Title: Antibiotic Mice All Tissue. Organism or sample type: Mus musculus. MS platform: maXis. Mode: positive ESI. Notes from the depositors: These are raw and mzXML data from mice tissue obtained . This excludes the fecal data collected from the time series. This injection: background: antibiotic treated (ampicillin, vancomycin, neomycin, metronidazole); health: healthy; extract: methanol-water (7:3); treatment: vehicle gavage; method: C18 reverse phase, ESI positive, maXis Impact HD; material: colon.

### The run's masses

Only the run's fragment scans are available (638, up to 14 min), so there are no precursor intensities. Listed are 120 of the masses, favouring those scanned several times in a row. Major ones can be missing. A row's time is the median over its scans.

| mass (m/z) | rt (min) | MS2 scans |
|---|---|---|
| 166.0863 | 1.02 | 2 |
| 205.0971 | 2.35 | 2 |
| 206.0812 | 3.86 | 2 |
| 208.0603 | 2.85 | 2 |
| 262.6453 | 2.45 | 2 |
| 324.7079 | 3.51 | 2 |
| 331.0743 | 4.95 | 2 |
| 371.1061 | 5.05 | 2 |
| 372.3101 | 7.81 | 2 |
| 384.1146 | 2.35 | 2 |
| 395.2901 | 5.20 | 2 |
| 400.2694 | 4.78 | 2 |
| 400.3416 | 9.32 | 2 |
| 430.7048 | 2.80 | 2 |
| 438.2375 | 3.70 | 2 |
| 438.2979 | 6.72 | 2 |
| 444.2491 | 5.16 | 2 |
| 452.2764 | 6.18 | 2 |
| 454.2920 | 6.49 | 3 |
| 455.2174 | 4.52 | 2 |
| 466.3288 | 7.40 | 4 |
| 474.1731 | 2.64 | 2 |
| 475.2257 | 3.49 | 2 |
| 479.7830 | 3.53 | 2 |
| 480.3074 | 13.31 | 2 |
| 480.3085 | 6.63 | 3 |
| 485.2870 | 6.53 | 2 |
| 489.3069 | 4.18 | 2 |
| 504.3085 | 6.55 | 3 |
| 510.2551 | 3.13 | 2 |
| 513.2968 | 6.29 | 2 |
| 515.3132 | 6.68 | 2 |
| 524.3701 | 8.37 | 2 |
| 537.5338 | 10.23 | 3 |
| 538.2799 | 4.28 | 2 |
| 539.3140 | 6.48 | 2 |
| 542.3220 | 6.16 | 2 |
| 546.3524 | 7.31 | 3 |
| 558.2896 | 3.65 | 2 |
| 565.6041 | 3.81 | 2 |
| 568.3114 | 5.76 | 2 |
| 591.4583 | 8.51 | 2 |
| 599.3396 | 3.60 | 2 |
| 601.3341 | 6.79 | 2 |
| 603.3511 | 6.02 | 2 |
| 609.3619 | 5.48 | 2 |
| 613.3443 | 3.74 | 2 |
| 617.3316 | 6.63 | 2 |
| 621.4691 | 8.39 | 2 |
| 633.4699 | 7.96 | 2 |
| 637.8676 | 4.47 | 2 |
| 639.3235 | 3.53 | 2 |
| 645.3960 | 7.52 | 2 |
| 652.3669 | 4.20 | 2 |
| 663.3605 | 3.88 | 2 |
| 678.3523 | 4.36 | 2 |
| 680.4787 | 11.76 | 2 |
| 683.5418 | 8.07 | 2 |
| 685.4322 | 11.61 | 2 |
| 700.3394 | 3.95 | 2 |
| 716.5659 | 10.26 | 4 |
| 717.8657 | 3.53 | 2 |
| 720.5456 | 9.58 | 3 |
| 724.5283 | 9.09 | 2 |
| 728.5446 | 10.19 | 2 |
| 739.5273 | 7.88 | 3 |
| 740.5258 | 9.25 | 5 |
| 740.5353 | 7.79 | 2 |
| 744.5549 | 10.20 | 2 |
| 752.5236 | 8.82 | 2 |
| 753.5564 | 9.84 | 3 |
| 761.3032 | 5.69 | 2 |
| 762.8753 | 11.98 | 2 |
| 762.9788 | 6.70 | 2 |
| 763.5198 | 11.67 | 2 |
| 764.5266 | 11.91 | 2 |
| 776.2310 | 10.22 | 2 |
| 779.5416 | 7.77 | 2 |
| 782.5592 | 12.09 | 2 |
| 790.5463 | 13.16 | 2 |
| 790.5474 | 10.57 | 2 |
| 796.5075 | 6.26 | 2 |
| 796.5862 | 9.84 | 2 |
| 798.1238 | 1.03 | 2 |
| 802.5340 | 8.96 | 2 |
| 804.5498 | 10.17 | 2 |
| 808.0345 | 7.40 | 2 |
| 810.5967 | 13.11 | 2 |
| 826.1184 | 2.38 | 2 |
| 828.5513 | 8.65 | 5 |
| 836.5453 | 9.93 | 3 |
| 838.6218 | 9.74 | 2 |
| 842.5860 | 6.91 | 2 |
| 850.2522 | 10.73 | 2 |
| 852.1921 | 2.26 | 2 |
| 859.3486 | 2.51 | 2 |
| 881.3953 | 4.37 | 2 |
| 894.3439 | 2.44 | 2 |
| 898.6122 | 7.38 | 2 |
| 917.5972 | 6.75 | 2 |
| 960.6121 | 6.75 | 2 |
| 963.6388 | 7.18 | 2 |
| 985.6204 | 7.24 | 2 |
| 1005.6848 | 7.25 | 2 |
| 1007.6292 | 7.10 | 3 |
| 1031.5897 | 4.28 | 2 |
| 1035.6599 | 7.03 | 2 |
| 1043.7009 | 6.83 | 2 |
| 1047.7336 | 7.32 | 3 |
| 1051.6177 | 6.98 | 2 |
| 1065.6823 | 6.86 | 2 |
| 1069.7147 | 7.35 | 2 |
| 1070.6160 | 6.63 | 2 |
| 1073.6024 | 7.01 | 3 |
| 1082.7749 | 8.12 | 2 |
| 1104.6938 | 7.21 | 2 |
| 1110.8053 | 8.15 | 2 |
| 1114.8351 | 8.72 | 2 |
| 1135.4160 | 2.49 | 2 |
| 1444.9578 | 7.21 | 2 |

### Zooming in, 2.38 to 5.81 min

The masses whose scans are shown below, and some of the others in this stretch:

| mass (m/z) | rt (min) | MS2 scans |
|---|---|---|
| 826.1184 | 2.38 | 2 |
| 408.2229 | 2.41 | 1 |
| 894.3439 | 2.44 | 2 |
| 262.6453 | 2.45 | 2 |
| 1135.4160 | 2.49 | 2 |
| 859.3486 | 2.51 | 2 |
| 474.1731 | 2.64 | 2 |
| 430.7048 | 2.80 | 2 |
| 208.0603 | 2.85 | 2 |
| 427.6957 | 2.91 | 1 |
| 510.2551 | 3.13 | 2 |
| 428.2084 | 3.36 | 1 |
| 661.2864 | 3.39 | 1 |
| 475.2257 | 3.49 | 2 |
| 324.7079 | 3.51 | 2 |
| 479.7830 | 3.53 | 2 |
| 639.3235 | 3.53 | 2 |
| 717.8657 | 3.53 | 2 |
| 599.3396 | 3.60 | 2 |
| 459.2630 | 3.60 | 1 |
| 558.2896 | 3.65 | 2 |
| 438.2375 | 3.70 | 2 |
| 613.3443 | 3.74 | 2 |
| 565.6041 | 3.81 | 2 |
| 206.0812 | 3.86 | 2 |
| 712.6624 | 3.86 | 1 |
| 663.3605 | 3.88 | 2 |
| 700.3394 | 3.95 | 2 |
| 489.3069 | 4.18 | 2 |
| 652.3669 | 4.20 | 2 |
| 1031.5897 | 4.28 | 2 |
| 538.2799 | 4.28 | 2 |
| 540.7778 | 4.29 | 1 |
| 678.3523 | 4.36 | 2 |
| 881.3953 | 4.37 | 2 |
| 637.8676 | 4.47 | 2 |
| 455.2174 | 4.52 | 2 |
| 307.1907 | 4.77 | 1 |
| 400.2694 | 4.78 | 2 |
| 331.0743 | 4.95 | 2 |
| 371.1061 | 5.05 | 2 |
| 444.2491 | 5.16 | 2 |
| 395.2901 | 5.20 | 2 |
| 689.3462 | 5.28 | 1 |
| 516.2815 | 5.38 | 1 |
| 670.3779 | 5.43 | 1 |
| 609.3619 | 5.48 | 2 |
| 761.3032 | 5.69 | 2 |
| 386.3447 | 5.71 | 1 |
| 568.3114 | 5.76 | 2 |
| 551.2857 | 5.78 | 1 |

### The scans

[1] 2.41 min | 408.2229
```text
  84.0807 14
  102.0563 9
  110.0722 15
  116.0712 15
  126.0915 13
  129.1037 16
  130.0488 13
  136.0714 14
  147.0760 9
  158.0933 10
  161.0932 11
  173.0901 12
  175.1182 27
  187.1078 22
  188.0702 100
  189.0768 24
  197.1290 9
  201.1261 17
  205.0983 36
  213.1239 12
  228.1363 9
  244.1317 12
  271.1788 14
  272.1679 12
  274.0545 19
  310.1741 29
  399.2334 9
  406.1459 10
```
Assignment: Small ions: 147.0760 C5H11N2O3+, 126.0915 C7H12NO+, 84.0807 C5H10N+.

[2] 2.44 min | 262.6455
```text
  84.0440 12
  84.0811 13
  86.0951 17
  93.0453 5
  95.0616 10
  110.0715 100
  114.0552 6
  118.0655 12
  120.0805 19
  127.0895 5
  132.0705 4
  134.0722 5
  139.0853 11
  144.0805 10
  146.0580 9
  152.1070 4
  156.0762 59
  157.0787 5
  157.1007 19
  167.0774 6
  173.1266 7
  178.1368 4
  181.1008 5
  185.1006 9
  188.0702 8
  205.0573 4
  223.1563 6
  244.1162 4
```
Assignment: No annotation.

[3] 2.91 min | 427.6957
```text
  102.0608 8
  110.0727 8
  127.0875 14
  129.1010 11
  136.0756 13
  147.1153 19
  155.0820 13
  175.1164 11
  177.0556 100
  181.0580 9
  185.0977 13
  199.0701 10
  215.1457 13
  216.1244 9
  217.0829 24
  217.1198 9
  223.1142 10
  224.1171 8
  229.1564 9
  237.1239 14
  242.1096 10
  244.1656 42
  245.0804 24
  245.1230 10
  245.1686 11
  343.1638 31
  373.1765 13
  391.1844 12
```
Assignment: Small ions: 136.0756 C8H10NO+.

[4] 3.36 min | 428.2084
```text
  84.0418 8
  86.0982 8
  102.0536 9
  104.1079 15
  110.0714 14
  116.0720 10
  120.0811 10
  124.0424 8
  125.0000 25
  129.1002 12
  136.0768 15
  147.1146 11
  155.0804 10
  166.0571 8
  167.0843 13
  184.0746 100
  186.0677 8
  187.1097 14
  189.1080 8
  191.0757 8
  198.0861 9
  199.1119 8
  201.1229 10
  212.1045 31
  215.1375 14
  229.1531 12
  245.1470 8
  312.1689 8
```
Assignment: Small ions: 120.0811 C8H10N+.

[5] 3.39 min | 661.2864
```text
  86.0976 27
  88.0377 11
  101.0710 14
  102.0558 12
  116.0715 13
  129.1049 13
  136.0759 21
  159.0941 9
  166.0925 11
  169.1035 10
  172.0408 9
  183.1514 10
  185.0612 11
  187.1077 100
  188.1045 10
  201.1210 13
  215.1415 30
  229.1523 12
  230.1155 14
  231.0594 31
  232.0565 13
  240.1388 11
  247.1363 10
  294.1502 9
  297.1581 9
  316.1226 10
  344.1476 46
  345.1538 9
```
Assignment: Small ions: 136.0759 C8H10NO+, 101.0710 C4H9N2O+. Often a marker: 136.0759 (tyrosine immonium); isomers are possible.

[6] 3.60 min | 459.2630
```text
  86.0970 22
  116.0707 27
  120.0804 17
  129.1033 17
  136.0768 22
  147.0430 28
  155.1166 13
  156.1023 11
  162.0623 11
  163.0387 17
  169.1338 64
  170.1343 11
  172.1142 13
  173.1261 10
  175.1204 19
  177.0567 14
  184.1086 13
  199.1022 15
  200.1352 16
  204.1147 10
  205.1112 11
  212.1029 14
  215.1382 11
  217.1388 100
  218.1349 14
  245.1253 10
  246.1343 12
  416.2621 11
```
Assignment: Tentative composition C21H39N4O5S+. This scan alone may not settle the call. Estimated probability 0.77.
Assigned peaks:
86.0970 = C5H12N+
116.0707 = C5H10NO2+
120.0804 = C8H10N+
147.0430 = C9H7O2+
155.1166 = C8H15N2O+
156.1023 = C8H14NO2+
163.0387 = C9H7O3+
169.1338 = C9H17N2O+
172.1142 = C9H18NS+
184.1086 = C8H14N3O2+
204.1147 = C13H16O2+•
205.1112 = C7H17N4OS+
212.1029 = C9H14N3O3+
215.1382 = C10H19N2O3+

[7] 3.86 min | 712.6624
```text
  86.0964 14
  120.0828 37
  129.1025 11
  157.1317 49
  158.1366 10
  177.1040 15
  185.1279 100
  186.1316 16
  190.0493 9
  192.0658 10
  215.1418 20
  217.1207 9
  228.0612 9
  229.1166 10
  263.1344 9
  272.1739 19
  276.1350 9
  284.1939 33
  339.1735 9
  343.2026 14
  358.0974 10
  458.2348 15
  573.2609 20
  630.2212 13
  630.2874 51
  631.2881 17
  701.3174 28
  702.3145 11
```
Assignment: Small ions: 129.1025 C6H13N2O+, 86.0964 C5H12N+.

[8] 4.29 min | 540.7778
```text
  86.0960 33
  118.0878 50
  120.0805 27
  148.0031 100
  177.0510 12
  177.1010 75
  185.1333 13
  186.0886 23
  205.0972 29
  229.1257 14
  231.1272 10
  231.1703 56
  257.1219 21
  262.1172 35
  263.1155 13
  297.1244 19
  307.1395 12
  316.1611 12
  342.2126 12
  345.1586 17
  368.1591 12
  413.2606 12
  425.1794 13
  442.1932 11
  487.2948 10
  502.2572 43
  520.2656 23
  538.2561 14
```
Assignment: Small ions: 120.0805 C8H10N+, 86.0960 C5H12N+. Often a marker: 120.0805 (phenylalanine immonium), 86.0960 (leucine or isoleucine immonium); isomers are possible.

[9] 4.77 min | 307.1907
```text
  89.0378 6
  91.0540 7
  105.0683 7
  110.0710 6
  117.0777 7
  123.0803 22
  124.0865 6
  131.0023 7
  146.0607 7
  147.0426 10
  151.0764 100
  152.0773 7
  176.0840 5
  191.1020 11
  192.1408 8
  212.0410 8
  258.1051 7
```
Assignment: Ion formula C18H27O4+; adduct and structure open. This scan alone may not settle the call.

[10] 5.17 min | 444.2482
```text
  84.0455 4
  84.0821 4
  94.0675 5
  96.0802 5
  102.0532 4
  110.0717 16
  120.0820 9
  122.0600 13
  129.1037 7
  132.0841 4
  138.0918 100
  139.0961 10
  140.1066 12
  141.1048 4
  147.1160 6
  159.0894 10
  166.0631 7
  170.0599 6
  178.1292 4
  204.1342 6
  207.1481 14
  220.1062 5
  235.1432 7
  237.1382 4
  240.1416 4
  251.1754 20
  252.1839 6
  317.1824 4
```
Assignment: Small ions: 147.1160 C11H15+, 140.1066 C8H14NO+, 122.0600 C7H8NO+.

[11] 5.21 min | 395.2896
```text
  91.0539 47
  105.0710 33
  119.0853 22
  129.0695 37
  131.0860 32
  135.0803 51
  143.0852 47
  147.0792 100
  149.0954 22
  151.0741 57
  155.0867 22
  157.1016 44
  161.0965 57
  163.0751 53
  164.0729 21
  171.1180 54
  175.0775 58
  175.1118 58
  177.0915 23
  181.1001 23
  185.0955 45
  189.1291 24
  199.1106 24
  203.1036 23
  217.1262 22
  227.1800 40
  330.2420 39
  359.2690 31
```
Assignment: Precursor loses 2 H2O to 359.2690. Small ions: 143.0852 C11H11+, 135.0803 C9H11O+, 129.0695 C10H9+, 119.0853 C9H11+, 91.0539 C7H7+. Often a marker: 91.0539 (benzyl or tropylium); isomers are possible.

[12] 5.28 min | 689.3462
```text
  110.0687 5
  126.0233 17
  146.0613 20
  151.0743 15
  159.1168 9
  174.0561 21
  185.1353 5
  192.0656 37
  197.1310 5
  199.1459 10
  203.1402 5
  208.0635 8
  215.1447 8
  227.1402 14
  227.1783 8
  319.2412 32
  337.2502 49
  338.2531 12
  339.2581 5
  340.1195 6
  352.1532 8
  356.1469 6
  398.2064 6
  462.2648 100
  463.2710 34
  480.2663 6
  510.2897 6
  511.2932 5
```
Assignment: Tentative composition C36H53N2O9S+. Estimated probability 0.53.
Ranked candidates for C36H52N2O9S [M+H]+:
CC(CCC(=O)NCCS(=O)(=O)O)C1CCC2C3C(O)CC4CC(OC(=O)CC5C(=O)Nc6ccccc65)CCC4(C)C3CC(O)C12C (in silico), p=16%
other, p=84%
Assigned peaks:
151.0743 = C9H11O2+
159.1168 = C12H15+
185.1353 = C11H21S+
192.0656 = C10H10NO3+
208.0635 = C7H14NO4S+
227.1783 = C17H23+
337.2502 = C16H37N2O3S+
340.1195 = C16H22NO5S+
352.1532 = C21H22NO4+
356.1469 = C24H22NS+

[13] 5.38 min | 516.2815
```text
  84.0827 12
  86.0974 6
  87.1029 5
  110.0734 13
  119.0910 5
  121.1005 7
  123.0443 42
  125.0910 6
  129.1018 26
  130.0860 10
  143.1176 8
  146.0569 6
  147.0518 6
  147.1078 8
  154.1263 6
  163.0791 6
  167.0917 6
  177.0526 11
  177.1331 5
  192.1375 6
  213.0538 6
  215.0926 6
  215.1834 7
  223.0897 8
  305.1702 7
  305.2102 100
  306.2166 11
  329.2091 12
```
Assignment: Tentative composition C25H42NO10+. This scan alone may not settle the call. Estimated probability 0.73.
Assigned peaks:
121.1005 = C9H13+
123.0443 = C7H7O2+
167.0917 = C6H15O5+
192.1375 = C12H18NO+
213.0538 = C13H9O3+
305.2102 = C19H29O3+

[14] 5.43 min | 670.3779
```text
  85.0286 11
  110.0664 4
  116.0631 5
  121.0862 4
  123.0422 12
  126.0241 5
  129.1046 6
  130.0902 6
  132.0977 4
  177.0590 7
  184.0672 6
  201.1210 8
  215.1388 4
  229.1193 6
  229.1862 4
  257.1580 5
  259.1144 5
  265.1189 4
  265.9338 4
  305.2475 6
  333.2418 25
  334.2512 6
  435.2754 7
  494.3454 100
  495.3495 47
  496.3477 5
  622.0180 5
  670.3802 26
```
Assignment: Likely formula C34H55NO12 ([M+H]+, ion C34H56NO12+). Estimated probability 0.84.
Ranked candidates for C34H55NO12 [M+H]+:
C[N+](C)(C)CC(CC(=O)[O-])OC(=O)CCCCCCCCCCCCCCc1cc(O)cc(OC2OC(C(=O)O)C(O)C(O)C2O)c1 (in silico), p=22%
other, p=78%
Assigned peaks:
85.0286 = C4H5O2+
121.0862 = C5H13O3+
305.2475 = C20H33O2+
333.2418 = C21H33O3+
334.2512 = C24H32N+
494.3454 = C28H48NO6+ loss of C6H8O6
670.3802 = C34H56NO12+ precursor

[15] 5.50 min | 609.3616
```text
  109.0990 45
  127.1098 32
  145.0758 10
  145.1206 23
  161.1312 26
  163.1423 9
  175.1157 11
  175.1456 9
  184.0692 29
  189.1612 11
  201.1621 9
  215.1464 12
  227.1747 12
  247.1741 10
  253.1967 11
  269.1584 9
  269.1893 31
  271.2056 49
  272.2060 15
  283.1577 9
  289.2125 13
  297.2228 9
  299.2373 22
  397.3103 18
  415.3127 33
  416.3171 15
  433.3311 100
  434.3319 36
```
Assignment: Tentative composition C33H53O10+. This scan alone may not settle the call. Much of the strong signal is not assigned to this ion.

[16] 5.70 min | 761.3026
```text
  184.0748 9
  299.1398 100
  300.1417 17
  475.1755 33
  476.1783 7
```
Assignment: [M+H]+ of C39H44N4O12; a weak lead is Bilirubin glucuronide, C=CC1=C(C)C(=Cc2[nH]c(Cc3[nH]c(C=C4NC(=O)C(C)=C4C=C)c(C)c3CCC(=O)O)c(CCC(=O)OC3OC(C(=O)O)C(O)C(O)C3O)c2C)NC1=O or something close to it. Estimated probability 0.52. Class: Tetrapyrroles and derivatives.
Ranked candidates for C39H44N4O12 [M+H]+:
Bilirubin glucuronide, C=CC1=C(C)C(=Cc2[nH]c(Cc3[nH]c(C=C4NC(=O)C(C)=C4C=C)c(C)c3CCC(=O)O)c(CCC(=O)OC3OC(C(=O)O)C(O)C(O)C3O)c2C)NC1=O, p=23%
mono(glucosyluronic acid)bilirubin, C=CC1=C(C)C(=Cc2[nH]c(Cc3[nH]c(C=C4NC(=O)C(C)=C4C=C)c(C)c3CCC(=O)OC3OC(C(=O)O)C(O)C(O)C3O)c(CCC(=O)O)c2C)NC1=O, p=21%
C=CC1=C(C)C(=Cc2[nH]c(Cc3[nH]c(C=C4NC(=O)C(C)=C4C=C)c(C)c3CCC(=O)O)c(CCC(=O)OC3C(O)C(O)OC(C(=O)O)C3O)c2C)NC1=O, p=3%
C=CC1=C(C)C(=Cc2[nH]c(Cc3[nH]c(C=C4NC(=O)C(C)=C4C=C)c(C)c3CCC(=O)O)c(CCC(=O)OC3C(O)OC(C(=O)O)C(O)C3O)c2C)NC1=O, p=3%
other, p=50%
Assigned peaks:
184.0748 = C12H10NO+
299.1398 = C20H17N3+•

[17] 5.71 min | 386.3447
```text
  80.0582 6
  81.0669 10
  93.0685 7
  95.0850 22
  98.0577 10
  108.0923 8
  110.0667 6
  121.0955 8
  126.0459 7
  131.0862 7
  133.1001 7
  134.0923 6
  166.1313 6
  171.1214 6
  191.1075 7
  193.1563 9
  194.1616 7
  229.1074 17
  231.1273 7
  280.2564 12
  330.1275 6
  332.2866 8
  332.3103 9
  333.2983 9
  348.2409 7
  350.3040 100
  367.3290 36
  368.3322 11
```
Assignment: Small ions: 95.0850 C7H11+.

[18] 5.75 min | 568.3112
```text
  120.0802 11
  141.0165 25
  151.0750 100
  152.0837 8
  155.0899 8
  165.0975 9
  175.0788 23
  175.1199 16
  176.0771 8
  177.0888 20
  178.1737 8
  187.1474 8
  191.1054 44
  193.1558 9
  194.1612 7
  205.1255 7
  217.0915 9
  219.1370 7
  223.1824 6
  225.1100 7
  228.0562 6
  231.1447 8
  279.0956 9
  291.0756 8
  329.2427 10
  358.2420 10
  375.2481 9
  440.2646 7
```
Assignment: Likely formula C29H42O10 ([M+NH4]+, ion C29H46NO10+). This scan alone may not settle the call. Estimated probability 0.75.
Assigned peaks:
151.0750 = C9H11O2+
187.1474 = C14H19+
191.1054 = C12H15O2+
219.1370 = C14H19O2+
440.2646 = C23H38NO7+ loss of C6H8O3

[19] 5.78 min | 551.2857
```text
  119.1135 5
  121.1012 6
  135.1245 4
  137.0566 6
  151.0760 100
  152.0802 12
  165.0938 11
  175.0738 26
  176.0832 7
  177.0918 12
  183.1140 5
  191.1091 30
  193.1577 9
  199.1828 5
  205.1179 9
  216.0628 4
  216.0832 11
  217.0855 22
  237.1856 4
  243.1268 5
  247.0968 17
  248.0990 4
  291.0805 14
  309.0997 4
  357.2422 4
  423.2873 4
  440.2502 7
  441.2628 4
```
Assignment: Elutes with scan 18, and together they fit one molecule, C29H42O10, as [M+NH4]+ there and [M+H]+ here. So this ion is probably C29H43O10+.
Assigned peaks:
121.1012 = C9H13+
151.0760 = C9H11O2+
193.1577 = C13H21O+
217.0855 = C13H13O3+
247.0968 = C14H15O4+
441.2628 = C27H37O5+ loss of C2H6O5

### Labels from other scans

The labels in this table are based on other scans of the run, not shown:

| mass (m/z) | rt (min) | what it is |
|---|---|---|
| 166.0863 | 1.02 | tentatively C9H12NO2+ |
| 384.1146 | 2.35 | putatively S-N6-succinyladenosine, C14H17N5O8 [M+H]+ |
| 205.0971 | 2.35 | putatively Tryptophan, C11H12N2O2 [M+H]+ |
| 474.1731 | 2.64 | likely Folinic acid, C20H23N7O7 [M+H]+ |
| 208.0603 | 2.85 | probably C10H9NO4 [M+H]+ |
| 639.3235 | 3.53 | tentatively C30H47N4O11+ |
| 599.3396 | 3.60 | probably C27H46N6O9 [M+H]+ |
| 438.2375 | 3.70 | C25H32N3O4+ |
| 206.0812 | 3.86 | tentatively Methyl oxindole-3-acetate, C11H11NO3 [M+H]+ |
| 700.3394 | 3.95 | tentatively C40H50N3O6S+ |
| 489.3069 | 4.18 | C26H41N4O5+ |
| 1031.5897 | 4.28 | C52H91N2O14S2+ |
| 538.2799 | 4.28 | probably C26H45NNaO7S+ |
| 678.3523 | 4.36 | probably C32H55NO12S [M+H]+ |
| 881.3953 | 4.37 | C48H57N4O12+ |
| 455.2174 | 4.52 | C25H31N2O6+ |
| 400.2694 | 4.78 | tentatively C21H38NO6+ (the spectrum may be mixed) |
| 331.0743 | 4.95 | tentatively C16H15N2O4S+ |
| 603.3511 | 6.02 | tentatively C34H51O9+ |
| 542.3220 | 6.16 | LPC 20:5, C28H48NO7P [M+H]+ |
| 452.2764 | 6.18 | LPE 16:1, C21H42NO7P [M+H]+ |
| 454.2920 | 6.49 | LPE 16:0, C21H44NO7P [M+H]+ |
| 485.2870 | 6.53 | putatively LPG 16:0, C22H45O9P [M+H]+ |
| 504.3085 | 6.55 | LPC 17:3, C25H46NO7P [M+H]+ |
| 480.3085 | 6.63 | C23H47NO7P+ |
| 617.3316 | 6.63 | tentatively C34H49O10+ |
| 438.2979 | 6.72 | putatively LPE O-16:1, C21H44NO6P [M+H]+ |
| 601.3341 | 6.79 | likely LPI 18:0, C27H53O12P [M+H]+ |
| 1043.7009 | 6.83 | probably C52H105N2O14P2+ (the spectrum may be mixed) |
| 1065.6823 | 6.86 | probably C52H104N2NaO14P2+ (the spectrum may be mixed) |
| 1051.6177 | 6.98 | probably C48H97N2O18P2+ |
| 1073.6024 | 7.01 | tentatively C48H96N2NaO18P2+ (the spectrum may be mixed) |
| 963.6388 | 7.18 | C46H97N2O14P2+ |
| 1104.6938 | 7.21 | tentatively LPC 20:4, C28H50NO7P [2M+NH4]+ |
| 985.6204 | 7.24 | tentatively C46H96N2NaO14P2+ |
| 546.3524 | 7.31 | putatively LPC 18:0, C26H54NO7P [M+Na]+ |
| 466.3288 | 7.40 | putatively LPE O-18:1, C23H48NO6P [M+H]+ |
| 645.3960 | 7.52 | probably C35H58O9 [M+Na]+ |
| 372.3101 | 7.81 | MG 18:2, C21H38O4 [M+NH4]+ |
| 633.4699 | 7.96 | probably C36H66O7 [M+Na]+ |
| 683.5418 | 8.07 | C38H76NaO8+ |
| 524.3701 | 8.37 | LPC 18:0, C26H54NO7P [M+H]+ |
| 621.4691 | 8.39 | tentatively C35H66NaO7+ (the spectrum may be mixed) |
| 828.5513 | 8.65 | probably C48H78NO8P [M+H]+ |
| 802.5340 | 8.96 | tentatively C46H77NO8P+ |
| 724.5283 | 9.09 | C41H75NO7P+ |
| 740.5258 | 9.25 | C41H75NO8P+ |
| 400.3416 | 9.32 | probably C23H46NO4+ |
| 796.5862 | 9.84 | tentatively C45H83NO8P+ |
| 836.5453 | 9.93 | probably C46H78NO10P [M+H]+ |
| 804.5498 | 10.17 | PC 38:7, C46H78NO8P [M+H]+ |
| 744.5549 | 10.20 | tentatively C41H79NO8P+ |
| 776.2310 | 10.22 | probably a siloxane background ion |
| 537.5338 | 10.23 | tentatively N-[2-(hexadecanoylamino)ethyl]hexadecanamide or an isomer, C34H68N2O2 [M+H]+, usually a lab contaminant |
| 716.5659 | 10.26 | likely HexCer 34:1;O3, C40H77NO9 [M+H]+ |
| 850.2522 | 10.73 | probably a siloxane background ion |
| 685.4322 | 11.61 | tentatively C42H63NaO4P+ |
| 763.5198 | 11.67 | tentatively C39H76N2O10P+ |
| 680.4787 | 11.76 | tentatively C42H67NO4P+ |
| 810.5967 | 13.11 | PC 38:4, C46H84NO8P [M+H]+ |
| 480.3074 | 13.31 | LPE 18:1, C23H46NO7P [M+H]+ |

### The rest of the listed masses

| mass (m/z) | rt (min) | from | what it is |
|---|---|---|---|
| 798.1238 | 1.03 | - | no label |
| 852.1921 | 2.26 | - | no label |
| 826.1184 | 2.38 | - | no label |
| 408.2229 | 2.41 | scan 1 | no label |
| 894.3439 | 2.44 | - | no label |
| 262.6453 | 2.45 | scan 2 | no label |
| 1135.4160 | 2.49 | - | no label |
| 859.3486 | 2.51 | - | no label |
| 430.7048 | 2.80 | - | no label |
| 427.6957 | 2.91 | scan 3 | no label |
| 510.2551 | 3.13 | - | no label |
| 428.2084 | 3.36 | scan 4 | no label |
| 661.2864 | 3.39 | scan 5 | no label |
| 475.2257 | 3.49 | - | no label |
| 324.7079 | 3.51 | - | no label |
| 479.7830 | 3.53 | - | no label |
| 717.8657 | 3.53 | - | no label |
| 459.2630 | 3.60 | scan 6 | tentatively C21H39N4O5S+ |
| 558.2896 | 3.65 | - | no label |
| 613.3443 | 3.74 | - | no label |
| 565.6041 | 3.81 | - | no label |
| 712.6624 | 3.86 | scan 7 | no label |
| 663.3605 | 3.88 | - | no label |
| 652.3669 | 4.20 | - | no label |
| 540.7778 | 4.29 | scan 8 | no label |
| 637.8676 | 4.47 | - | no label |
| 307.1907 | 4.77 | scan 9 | probably C18H27O4+ |
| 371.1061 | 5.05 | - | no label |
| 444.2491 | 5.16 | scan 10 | no label |
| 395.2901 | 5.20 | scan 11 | no label |
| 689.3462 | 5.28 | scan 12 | tentatively C36H53N2O9S+ |
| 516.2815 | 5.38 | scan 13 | tentatively C25H42NO10+ |
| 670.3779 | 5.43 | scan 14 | probably C34H55NO12 [M+H]+ |
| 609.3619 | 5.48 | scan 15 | tentatively C33H53O10+ (the spectrum may be mixed) |
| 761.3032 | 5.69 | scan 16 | tentatively Bilirubin glucuronide or an isomer, C39H44N4O12 [M+H]+ |
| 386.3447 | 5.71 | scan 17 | no label |
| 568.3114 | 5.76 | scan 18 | probably C29H42O10 [M+NH4]+ |
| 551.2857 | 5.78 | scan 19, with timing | probably [M+H]+ of the molecule that gives 568.3114 (C29H42O10) |
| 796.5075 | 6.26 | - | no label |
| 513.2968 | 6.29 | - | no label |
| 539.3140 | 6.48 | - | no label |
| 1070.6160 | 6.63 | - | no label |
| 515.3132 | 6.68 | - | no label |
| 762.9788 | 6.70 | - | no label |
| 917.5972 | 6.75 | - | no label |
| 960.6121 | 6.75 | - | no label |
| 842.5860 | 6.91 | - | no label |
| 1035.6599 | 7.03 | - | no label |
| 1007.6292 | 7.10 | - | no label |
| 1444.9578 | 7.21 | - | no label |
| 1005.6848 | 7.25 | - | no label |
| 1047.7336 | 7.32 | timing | probably [2M+H]+ of the molecule that gives 546.3524 (putatively LPC 18:0) |
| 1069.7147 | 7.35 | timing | probably [2M+Na]+ of the molecule that gives 546.3524 (putatively LPC 18:0) |
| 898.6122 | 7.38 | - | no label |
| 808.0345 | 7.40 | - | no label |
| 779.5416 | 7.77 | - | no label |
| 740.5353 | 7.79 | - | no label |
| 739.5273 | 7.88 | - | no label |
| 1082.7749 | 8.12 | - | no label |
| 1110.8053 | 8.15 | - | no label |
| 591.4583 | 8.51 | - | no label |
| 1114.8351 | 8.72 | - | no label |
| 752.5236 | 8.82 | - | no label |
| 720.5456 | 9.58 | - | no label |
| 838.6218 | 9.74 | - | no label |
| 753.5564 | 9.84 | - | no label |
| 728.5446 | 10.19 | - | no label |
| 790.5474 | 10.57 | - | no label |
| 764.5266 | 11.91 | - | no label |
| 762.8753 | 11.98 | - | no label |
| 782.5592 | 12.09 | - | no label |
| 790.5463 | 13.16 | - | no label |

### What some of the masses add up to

- At 5.76 min, 2 masses probably come from one molecule, C29H42O10: 568.3114 [M+NH4]+ and 551.2857 [M+H]+.
- At 7.31 min, 3 masses probably come from one molecule, putatively LPC 18:0 (C26H54NO7P): 546.3524 [M+Na]+, 1047.7336 [2M+H]+ and 1069.7147 [2M+Na]+.